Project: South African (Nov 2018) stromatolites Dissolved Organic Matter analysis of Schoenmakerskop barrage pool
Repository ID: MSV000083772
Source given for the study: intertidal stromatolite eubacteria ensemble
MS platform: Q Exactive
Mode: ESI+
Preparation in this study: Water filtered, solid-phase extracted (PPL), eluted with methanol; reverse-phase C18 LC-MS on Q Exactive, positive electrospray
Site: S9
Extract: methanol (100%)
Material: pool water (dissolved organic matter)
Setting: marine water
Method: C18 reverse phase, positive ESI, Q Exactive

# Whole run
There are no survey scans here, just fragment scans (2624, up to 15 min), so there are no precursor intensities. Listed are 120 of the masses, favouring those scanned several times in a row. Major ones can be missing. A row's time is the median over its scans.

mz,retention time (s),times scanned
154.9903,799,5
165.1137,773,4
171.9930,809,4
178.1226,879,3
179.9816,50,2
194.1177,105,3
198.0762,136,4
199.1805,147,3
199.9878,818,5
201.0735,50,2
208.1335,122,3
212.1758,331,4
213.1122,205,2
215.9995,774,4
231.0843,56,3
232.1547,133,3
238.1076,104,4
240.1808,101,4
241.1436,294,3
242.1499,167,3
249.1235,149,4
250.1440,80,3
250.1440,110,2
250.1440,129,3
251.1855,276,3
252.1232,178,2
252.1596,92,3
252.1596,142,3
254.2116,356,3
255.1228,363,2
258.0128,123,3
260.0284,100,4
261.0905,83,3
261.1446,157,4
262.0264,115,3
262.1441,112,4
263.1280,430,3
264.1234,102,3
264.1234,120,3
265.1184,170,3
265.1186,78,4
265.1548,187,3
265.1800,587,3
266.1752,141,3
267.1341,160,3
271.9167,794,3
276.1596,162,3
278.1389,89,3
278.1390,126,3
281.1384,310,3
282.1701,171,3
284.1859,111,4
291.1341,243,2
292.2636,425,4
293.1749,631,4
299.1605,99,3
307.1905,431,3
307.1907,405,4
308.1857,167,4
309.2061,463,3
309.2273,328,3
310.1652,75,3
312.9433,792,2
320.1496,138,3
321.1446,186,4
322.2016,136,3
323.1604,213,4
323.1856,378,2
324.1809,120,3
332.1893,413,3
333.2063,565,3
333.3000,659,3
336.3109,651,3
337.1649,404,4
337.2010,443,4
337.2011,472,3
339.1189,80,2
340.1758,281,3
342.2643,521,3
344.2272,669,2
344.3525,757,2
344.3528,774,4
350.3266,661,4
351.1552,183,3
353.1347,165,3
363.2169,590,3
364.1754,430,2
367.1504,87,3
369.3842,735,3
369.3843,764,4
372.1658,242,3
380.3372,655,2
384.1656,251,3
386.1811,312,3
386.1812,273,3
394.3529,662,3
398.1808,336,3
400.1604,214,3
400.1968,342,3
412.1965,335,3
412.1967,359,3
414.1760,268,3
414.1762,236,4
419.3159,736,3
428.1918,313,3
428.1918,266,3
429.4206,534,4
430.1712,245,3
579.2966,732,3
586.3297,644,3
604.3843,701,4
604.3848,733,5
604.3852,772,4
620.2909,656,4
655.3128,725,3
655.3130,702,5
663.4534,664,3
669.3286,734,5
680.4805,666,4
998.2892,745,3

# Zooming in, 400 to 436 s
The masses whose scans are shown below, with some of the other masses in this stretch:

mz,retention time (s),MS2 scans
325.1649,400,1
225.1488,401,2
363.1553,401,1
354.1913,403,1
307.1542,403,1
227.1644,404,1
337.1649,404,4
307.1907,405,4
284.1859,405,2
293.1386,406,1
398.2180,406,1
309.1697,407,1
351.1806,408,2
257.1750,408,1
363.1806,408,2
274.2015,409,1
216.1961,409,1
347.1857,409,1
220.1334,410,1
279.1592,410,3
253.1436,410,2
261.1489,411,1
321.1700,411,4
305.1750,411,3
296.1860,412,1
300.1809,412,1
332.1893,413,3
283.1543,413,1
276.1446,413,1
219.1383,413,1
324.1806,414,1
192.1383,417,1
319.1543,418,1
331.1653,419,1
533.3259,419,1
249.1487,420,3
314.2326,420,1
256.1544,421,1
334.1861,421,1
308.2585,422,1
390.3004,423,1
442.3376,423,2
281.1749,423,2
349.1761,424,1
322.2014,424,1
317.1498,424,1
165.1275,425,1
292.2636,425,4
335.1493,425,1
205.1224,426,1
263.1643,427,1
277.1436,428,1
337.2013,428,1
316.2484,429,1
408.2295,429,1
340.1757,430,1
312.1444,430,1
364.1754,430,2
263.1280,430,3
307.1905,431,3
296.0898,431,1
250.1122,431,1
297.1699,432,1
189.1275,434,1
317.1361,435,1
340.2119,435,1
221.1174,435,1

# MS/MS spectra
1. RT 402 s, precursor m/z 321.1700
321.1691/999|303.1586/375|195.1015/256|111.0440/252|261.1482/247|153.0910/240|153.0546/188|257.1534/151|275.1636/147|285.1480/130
Composition C18H25O5+; not identified further. (p = 0.99).
Peak formulas, by exact mass:
  321.1691 C18H25O5+ (precursor)
  303.1586 C18H23O4+ (loss of H2O)
  285.1480 C18H21O3+ (loss of 2 H2O)
  275.1636 C17H23O3+ (loss of CH2O2)
  261.1482 C16H21O3+ (loss of C2H4O2)
  257.1534 C17H21O2+ (loss of CH2O2 + H2O)
  195.1015 C11H15O3+
  153.0910 C9H13O2+
  153.0546 C8H9O3+
  111.0440 C6H7O2+

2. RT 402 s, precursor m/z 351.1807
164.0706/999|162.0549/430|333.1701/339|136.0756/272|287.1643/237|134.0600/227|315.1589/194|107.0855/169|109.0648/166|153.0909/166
Precursor loses H2O to 333.1701, 2 H2O to 315.1589, CH2O2 + H2O to 287.1643. Small ions: 136.0756 C8H10NO+, 109.0648 C7H9O+, 107.0855 C8H11+.

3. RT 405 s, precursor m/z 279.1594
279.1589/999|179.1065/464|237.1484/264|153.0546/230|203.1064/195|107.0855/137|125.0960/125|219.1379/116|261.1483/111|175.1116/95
Composition C16H23O4+; not identified further. (p = 1.00).
Peak formulas, by exact mass:
  279.1589 C16H23O4+ (precursor)
  261.1483 C16H21O3+ (loss of H2O)
  237.1484 C14H21O3+ (loss of C2H2O)
  219.1379 C14H19O2+ (loss of C2H4O2)
  203.1064 C13H15O2+ (loss of C3H8O2)
  179.1065 C11H15O2+
  175.1116 C12H15O+
  153.0546 C8H9O3+
  125.0960 C8H13O+
  107.0855 C8H11+

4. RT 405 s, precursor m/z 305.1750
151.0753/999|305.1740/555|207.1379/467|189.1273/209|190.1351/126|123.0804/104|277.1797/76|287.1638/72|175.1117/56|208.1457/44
Composition C18H25O4+; not identified further. (p = 0.99).
Peak formulas, by exact mass:
  305.1740 C18H25O4+ (precursor)
  287.1638 C18H23O3+ (loss of H2O)
  277.1797 C17H25O3+ (loss of CO)
  207.1379 C13H19O2+ (loss of C5H6O2)
  190.1351 C13H18O+•
  189.1273 C13H17O+
  175.1117 C12H15O+
  151.0753 C9H11O2+
  123.0804 C8H11O+

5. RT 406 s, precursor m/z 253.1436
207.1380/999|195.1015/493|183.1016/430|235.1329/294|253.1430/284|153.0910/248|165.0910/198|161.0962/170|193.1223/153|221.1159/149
Likely formula C14H20O4 ([M+H]+, ion C14H21O4+). (p = 0.83).
Peak formulas, by exact mass:
  253.1430 C14H21O4+ (precursor)
  235.1329 C14H19O3+ (loss of H2O)
  207.1380 C13H19O2+ (loss of CH2O2)
  195.1015 C11H15O3+ (loss of C3H6O)
  193.1223 C12H17O2+ (loss of C2H4O2)
  183.1016 C10H15O3+ (loss of C4H6O)
  165.0910 C10H13O2+ (loss of C4H8O2)
  161.0962 C11H13O+ (loss of C3H8O3)
  153.0910 C9H13O2+
Possible structures for C14H20O4 [M+H]+ (probability):
  Flavesone, CC(C)C(=O)C1C(=O)C(C)(C)C(=O)C(C)(C)C1=O, p=6%
  COC1=C(C)C(O)=C(C(=O)C(C)C)C(=O)C1(C)C, p=6%
  other, p=88%

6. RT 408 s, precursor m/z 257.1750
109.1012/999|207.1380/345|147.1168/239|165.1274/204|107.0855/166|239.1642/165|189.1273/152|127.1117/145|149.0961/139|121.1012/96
Likely formula C14H24O4 ([M+H]+, ion C14H25O4+). (p = 0.92).
Peak formulas, by exact mass:
  239.1642 C14H23O3+ (loss of H2O)
  207.1380 C13H19O2+
  189.1273 C13H17O+
  165.1274 C11H17O+ (loss of C3H8O3)
  147.1168 C11H15+
  127.1117 C8H15O+
  121.1012 C9H13+
  109.1012 C8H13+
  107.0855 C8H11+

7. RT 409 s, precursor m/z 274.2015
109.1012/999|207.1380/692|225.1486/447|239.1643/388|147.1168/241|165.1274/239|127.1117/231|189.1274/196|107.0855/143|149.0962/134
Comes out with scan 6, and together they fit one molecule, C14H24O4, as [M+H]+ there and [M+NH4]+ here. So this ion is probably C14H28NO4+.
Peak formulas, by exact mass:
  239.1643 C14H23O3+ (loss of H2O + NH3)
  225.1486 C13H21O3+
  207.1380 C13H19O2+
  189.1274 C13H17O+
  165.1274 C11H17O+
  149.0962 C10H13O+
  147.1168 C11H15+
  127.1117 C8H15O+
  109.1012 C8H13+
  107.0855 C8H11+

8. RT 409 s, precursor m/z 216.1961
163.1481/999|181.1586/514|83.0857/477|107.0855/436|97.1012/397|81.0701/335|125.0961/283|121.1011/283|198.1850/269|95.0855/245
Composition C12H26NO2+; not identified further. (p = 1.00).
Peak formulas, by exact mass:
  198.1850 C12H24NO+ (loss of H2O)
  181.1586 C12H21O+ (loss of H2O + NH3)
  163.1481 C12H19+ (loss of 2 H2O + NH3)
  121.1011 C9H13+
  107.0855 C8H11+
  97.1012 C7H13+
  95.0855 C7H11+
  83.0857 C6H11+
  81.0701 C6H9+

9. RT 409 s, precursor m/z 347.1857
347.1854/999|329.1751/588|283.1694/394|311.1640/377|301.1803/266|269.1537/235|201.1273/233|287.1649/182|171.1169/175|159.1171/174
Composition C20H27O5+; not identified further. (p = 1.00).
Peak formulas, by exact mass:
  347.1854 C20H27O5+ (precursor)
  329.1751 C20H25O4+ (loss of H2O)
  311.1640 C20H23O3+ (loss of 2 H2O)
  301.1803 C19H25O3+ (loss of CH2O2)
  287.1649 C18H23O3+ (loss of C2H4O2)
  283.1694 C19H23O2+ (loss of CH2O2 + H2O)
  269.1537 C18H21O2+ (loss of C2H6O3)
  201.1273 C14H17O+
  171.1169 C13H15+
  159.1171 C12H15+

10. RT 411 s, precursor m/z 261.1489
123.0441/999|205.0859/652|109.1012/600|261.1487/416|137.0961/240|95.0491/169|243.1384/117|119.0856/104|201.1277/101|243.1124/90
Composition C16H21O3+; not identified further. (p = 0.99).
Peak formulas, by exact mass:
  261.1487 C16H21O3+ (precursor)
  243.1384 C16H19O2+ (loss of H2O)
  205.0859 C12H13O3+ (loss of C4H8)
  201.1277 C14H17O+ (loss of C2H4O2)
  137.0961 C9H13O+
  123.0441 C7H7O2+
  119.0856 C9H11+
  109.1012 C8H13+
  95.0491 C6H7O+

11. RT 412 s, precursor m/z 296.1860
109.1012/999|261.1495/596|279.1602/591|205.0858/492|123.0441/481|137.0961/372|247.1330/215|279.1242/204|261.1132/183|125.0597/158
Precursor loses NH3 to 279.1602, H2O + NH3 to 261.1495. Small ions: 137.0961 C9H13O+, 125.0597 C7H9O2+, 123.0441 C7H7O2+, 109.1012 C8H13+.

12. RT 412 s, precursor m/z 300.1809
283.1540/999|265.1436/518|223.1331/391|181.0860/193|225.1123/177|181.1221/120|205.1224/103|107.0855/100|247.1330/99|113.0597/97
Likely formula C15H22O5 ([M+NH4]+, ion C15H26NO5+). (p = 0.99).
Peak formulas, by exact mass:
  283.1540 C15H23O5+ (loss of NH3)
  265.1436 C15H21O4+ (loss of H2O + NH3)
  247.1330 C15H19O3+ (loss of 2 H2O + NH3)
  225.1123 C12H17O4+ (loss of C3H9NO)
  223.1331 C13H19O3+ (loss of C2H7NO2)
  205.1224 C13H17O2+
  181.1221 C11H17O2+
  181.0860 C10H13O3+
  113.0597 C6H9O2+
  107.0855 C8H11+

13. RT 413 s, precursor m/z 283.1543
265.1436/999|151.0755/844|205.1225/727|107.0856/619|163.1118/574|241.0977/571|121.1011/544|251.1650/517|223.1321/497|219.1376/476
Comes out with scan 12, and together they fit one molecule, C15H22O5, as [M+NH4]+ there and [M+H]+ here. So this ion is probably C15H23O5+.
Peak formulas, by exact mass:
  265.1436 C15H21O4+ (loss of H2O)
  223.1321 C13H19O3+ (loss of C2H4O2)
  219.1376 C14H19O2+ (loss of CH2O2 + H2O)
  205.1225 C13H17O2+ (loss of C2H6O3)
  163.1118 C11H15O+
  151.0755 C9H11O2+
  121.1011 C9H13+
  107.0856 C8H11+

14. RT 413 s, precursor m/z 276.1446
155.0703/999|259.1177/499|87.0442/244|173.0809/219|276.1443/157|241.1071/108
Composition C12H22NO6+; not identified further. (p = 1.00).
Peak formulas, by exact mass:
  276.1443 C12H22NO6+ (precursor)
  259.1177 C12H19O6+ (loss of NH3)
  241.1071 C12H17O5+ (loss of H2O + NH3)
  173.0809 C8H13O4+
  155.0703 C8H11O3+
  87.0442 C4H7O2+

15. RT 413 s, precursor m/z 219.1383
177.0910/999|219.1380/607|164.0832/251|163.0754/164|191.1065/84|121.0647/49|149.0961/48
Composition C14H19O2+; not identified further. (p = 0.99).
Peak formulas, by exact mass:
  219.1380 C14H19O2+ (precursor)
  191.1065 C12H15O2+ (loss of C2H4)
  177.0910 C11H13O2+ (loss of C3H6)
  164.0832 C10H12O2+•
  163.0754 C10H11O2+ (loss of C4H8)
  149.0961 C10H13O+ (loss of C4H6O)
  121.0647 C8H9O+ (loss of C6H10O)

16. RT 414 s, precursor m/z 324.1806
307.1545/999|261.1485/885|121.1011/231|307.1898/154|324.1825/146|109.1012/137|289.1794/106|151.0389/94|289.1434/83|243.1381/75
Likely formula C17H22O5 ([M+NH4]+, ion C17H26NO5+). (p = 0.96).
Peak formulas, by exact mass:
  324.1825 C17H26NO5+ (precursor)
  307.1545 C17H23O5+ (loss of NH3)
  289.1434 C17H21O4+ (loss of H2O + NH3)
  261.1485 C16H21O3+ (loss of CH5NO2)
  243.1381 C16H19O2+
  151.0389 C8H7O3+
  121.1011 C9H13+
  109.1012 C8H13+

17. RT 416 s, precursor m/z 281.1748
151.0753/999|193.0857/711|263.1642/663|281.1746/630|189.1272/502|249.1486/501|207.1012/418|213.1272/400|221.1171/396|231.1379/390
Composition C16H25O4+; not identified further. (p = 1.00).
Peak formulas, by exact mass:
  281.1746 C16H25O4+ (precursor)
  263.1642 C16H23O3+ (loss of H2O)
  249.1486 C15H21O3+ (loss of CH4O)
  231.1379 C15H19O2+
  221.1171 C13H17O3+ (loss of C3H8O)
  213.1272 C15H17O+
  207.1012 C12H15O3+ (loss of C4H10O)
  193.0857 C11H13O3+ (loss of C5H12O)
  189.1272 C13H17O+ (loss of C3H8O3)
  151.0753 C9H11O2+

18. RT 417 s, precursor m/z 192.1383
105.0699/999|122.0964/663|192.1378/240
Likely formula C12H17NO ([M+H]+, ion C12H18NO+). (p = 0.99).
Peak formulas, by exact mass:
  192.1378 C12H18NO+ (precursor)
  122.0964 C8H12N+ (loss of C4H6O)
  105.0699 C8H9+ (loss of C4H9NO)
Possible structures for C12H17NO [M+H]+ (probability):
  N-Phenethylisobutyramide, CC(C)C(=O)NCCc1ccccc1, p=19%
  C4 0 N-Acyl 2-phenylethylamine, CCCC(=O)NCCc1ccccc1, p=11%
  other, p=70%

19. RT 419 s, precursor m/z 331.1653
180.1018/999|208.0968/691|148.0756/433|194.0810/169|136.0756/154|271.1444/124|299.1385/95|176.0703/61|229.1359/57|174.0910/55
Composition C18H23N2O4+; not identified further. (p = 1.00).
Peak formulas, by exact mass:
  299.1385 C17H19N2O3+ (loss of CH4O)
  271.1444 C16H19N2O2+ (loss of C2H4O2)
  208.0968 C11H14NO3+
  194.0810 C10H12NO3+
  180.1018 C10H14NO2+
  176.0703 C10H10NO2+
  174.0910 C11H12NO+
  148.0756 C9H10NO+
  136.0756 C8H10NO+

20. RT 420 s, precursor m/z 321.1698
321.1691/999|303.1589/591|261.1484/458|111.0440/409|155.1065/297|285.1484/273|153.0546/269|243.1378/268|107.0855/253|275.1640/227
Composition C18H25O5+; not identified further. (p = 0.99).
Peak formulas, by exact mass:
  321.1691 C18H25O5+ (precursor)
  303.1589 C18H23O4+ (loss of H2O)
  285.1484 C18H21O3+ (loss of 2 H2O)
  275.1640 C17H23O3+ (loss of CH2O2)
  261.1484 C16H21O3+ (loss of C2H4O2)
  243.1378 C16H19O2+ (loss of C2H6O3)
  155.1065 C9H15O2+
  153.0546 C8H9O3+
  111.0440 C6H7O2+
  107.0855 C8H11+

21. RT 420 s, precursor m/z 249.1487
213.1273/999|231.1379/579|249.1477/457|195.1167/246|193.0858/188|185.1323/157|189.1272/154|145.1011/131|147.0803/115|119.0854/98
Composition C15H21O3+; not identified further. (p = 1.00).
Peak formulas, by exact mass:
  249.1477 C15H21O3+ (precursor)
  231.1379 C15H19O2+ (loss of H2O)
  213.1273 C15H17O+ (loss of 2 H2O)
  195.1167 C15H15+ (loss of 3 H2O)
  193.0858 C11H13O3+ (loss of C4H8)
  189.1272 C13H17O+ (loss of C2H4O2)
  185.1323 C14H17+ (loss of CH2O2 + H2O)
  147.0803 C10H11O+
  145.1011 C11H13+
  119.0854 C9H11+

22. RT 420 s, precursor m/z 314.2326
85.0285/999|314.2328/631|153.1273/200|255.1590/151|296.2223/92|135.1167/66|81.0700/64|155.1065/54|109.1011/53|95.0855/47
acylcarnitine; CAR 10:1; C17H31NO4; [M+H]+.
Peak formulas, by exact mass:
  314.2328 C17H32NO4+ (precursor)
  296.2223 C17H30NO3+ (loss of H2O)
  255.1590 C14H23O4+ (loss of C3H9N)
  155.1065 C9H15O2+
  153.1273 C10H17O+
  135.1167 C10H15+
  109.1011 C8H13+
  95.0855 C7H11+
  85.0285 C4H5O2+
  81.0700 C6H9+

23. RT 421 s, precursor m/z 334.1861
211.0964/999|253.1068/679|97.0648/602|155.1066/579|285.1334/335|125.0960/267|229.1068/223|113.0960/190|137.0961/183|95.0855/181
Tentative composition C15H28NO7+. This ion alone may not settle the call. (p = 0.65).
Peak formulas, by exact mass:
  285.1334 C14H21O6+
  253.1068 C13H17O5+
  229.1068 C11H17O5+
  155.1066 C9H15O2+
  137.0961 C9H13O+
  125.0960 C8H13O+
  113.0960 C7H13O+
  97.0648 C6H9O+
  95.0855 C7H11+

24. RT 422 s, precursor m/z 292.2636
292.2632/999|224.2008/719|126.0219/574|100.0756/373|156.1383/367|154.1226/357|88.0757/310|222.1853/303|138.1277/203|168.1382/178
Tentative composition C19H34NO+. (p = 0.82).
Peak formulas, by exact mass:
  292.2632 C19H34NO+ (precursor)
  224.2008 C14H26NO+ (loss of C5H8)
  222.1853 C14H24NO+ (loss of C5H10)
  168.1382 C10H18NO+
  156.1383 C9H18NO+
  154.1226 C9H16NO+
  138.1277 C9H16N+
  100.0756 C5H10NO+
  88.0757 C4H10NO+

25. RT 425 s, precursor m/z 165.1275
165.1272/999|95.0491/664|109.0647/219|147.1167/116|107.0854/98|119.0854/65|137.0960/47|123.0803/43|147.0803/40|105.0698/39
Composition C11H17O+; not identified further. (p = 1.00).
Peak formulas, by exact mass:
  165.1272 C11H17O+ (precursor)
  147.1167 C11H15+ (loss of H2O)
  137.0960 C9H13O+ (loss of C2H4)
  123.0803 C8H11O+ (loss of C3H6)
  119.0854 C9H11+ (loss of C2H6O)
  109.0647 C7H9O+ (loss of C4H8)
  107.0854 C8H11+ (loss of C3H6O)
  105.0698 C8H9+ (loss of C3H8O)
  95.0491 C6H7O+ (loss of C5H10)

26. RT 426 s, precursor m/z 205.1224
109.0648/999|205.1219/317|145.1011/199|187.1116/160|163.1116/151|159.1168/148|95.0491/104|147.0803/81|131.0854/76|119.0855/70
Composition C13H17O2+; not identified further. (p = 1.00).
Peak formulas, by exact mass:
  205.1219 C13H17O2+ (precursor)
  187.1116 C13H15O+ (loss of H2O)
  163.1116 C11H15O+ (loss of C2H2O)
  159.1168 C12H15+ (loss of CH2O2)
  147.0803 C10H11O+ (loss of C3H6O)
  145.1011 C11H13+ (loss of C2H4O2)
  131.0854 C10H11+ (loss of C3H6O2)
  119.0855 C9H11+ (loss of C4H6O2)
  109.0648 C7H9O+ (loss of C6H8O)
  95.0491 C6H7O+

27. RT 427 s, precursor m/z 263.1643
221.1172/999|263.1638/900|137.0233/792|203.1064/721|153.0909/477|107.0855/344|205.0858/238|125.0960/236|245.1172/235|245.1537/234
Composition C16H23O3+; not identified further. (p = 1.00).
Peak formulas, by exact mass:
  263.1638 C16H23O3+ (precursor)
  245.1537 C16H21O2+ (loss of H2O)
  221.1172 C13H17O3+ (loss of C3H6)
  205.0858 C12H13O3+ (loss of C4H10)
  203.1064 C13H15O2+ (loss of C3H8O)
  153.0909 C9H13O2+
  137.0233 C7H5O3+
  125.0960 C8H13O+
  107.0855 C8H11+

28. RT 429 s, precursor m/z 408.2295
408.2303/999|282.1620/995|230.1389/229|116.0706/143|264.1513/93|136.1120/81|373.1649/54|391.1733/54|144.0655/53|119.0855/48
Small ions: 144.0655 C6H10NO3+, 136.1120 C9H14N+, 116.0706 C5H10NO2+. Formula candidates: C22H35NO4P+ 0.11.

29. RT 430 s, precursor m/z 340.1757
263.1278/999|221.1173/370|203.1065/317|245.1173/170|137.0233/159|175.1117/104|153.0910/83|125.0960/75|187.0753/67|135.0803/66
Likely formula C17H22O6 ([M+NH4]+, ion C17H26NO6+). (p = 0.99).
Peak formulas, by exact mass:
  263.1278 C15H19O4+ (loss of C2H7NO2)
  245.1173 C15H17O3+
  221.1173 C13H17O3+
  203.1065 C13H15O2+
  187.0753 C12H11O2+
  175.1117 C12H15O+
  153.0910 C9H13O2+
  137.0233 C7H5O3+
  135.0803 C9H11O+
  125.0960 C8H13O+

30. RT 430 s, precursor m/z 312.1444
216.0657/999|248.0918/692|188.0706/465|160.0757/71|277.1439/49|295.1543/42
Tentative composition C15H22NO6+. (p = 0.72).
Peak formulas, by exact mass:
  248.0918 C13H14NO4+
  216.0657 C12H10NO3+
  160.0757 C10H10NO+

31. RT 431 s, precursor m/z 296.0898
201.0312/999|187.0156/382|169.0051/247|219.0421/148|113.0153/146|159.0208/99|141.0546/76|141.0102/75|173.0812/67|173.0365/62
Formula candidates: C10H19NO7P+ 0.57. Under C10H19NO7P+: assigned ions: 219.0421 C8H12O5P+, 201.0312 C8H10O4P+, 187.0156 C7H8O4P+, 173.0812 C8H13O4+, 173.0365 C7H10O3P+, 169.0051 C7H6O3P+, 159.0208 C6H8O3P+, 141.0546 C7H9O3+.

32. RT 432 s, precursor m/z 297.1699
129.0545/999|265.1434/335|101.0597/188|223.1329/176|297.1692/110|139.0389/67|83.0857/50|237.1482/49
Composition C16H25O5+; not identified further. (p = 0.99).
Peak formulas, by exact mass:
  297.1692 C16H25O5+ (precursor)
  265.1434 C15H21O4+ (loss of CH4O)
  237.1482 C14H21O3+ (loss of C2H4O2)
  223.1329 C13H19O3+ (loss of C3H6O2)
  139.0389 C7H7O3+
  129.0545 C6H9O3+
  101.0597 C5H9O2+
  83.0857 C6H11+

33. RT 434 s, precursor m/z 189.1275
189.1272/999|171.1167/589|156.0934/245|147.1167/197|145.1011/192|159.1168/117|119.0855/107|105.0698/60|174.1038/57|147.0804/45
Composition C13H17O+; not identified further. (p = 1.00).
Peak formulas, by exact mass:
  189.1272 C13H17O+ (precursor)
  171.1167 C13H15+ (loss of H2O)
  159.1168 C12H15+ (loss of CH2O)
  156.0934 C12H12+•
  147.1167 C11H15+ (loss of C2H2O)
  147.0804 C10H11O+ (loss of C3H6)
  145.1011 C11H13+ (loss of C2H4O)
  119.0855 C9H11+ (loss of C4H6O)
  105.0698 C8H9+ (loss of C5H8O)

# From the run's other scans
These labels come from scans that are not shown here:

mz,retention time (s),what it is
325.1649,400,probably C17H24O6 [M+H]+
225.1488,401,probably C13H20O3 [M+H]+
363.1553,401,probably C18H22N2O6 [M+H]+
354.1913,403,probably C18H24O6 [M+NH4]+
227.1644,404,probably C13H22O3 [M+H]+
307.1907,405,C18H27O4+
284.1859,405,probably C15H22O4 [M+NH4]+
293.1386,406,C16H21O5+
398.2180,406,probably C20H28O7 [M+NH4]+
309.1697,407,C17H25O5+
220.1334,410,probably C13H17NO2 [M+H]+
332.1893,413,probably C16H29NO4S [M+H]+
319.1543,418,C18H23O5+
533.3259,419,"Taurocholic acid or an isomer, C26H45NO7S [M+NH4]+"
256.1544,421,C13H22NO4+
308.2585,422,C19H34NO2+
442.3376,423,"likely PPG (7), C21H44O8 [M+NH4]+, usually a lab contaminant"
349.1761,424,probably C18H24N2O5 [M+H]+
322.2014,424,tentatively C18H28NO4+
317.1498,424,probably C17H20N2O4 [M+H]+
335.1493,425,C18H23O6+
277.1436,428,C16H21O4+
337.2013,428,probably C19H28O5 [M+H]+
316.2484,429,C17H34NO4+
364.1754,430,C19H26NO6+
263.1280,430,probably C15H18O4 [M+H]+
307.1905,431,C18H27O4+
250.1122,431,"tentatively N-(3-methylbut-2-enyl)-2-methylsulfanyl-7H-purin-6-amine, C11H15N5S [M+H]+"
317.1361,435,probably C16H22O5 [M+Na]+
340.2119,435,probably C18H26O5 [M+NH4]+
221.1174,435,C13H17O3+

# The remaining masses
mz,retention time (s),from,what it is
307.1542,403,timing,probably [M+H-H2O]+ of the molecule that gives 325.1649 (C17H24O6)
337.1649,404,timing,probably [M+H]+ of the molecule that gives 354.1913 (C18H24O6)
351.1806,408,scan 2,unassigned
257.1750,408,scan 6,probably C14H24O4 [M+H]+
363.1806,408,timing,probably [M+H-H2O]+ of the molecule that gives 398.2180 (C20H28O7)
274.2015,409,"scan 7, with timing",probably [M+NH4]+ of the molecule that gives 257.1750 (C14H24O4)
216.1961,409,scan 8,C12H26NO2+
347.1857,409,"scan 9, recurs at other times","C20H27O5+ (perhaps background, or a peak's tail)"
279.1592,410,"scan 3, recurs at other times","C16H23O4+ (perhaps background, or a peak's tail)"
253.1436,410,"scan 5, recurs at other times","probably C14H20O4 [M+H]+ (perhaps background, or a peak's tail)"
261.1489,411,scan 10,C16H21O3+
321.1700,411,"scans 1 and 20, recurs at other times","C18H25O5+ (perhaps background, or a peak's tail)"
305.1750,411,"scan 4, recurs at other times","C18H25O4+ (perhaps background, or a peak's tail)"
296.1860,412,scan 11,unassigned
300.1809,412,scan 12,probably C15H22O5 [M+NH4]+
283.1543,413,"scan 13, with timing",probably [M+H]+ of the molecule that gives 300.1809 (C15H22O5)
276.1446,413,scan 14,C12H22NO6+
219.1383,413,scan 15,C14H19O2+
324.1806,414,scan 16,probably C17H22O5 [M+NH4]+
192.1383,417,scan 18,probably C12H17NO [M+H]+
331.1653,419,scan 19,C18H23N2O4+
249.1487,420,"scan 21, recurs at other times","C15H21O3+ (perhaps background, or a peak's tail)"
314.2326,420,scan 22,"CAR 10:1, C17H31NO4 [M+H]+"
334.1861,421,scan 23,tentatively C15H28NO7+
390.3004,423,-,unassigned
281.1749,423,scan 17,C16H25O4+
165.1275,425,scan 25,C11H17O+
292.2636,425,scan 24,tentatively C19H34NO+
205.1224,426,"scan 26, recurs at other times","C13H17O2+ (perhaps background, or a peak's tail)"
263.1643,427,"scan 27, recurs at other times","C16H23O3+ (perhaps background, or a peak's tail)"
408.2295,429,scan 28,unassigned
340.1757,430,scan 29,probably C17H22O6 [M+NH4]+
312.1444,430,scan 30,tentatively C15H22NO6+
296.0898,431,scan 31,unassigned
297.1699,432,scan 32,C16H25O5+
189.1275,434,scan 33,C13H17O+

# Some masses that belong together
- At 400 s, 2 masses probably come from one molecule, C17H24O6: 325.1649 [M+H]+ and 307.1542 [M+H-H2O]+.
- At 403 s, 2 masses probably come from one molecule, C18H24O6: 354.1913 [M+NH4]+ and 337.1649 [M+H]+.
- At 406 s, 2 masses probably come from one molecule, C20H28O7: 398.2180 [M+NH4]+ and 363.1806 [M+H-H2O]+.
- At 408 s, 2 masses probably come from one molecule, C14H24O4: 257.1750 [M+H]+ and 274.2015 [M+NH4]+.
- At 412 s, 2 masses probably come from one molecule, C15H22O5: 300.1809 [M+NH4]+ and 283.1543 [M+H]+.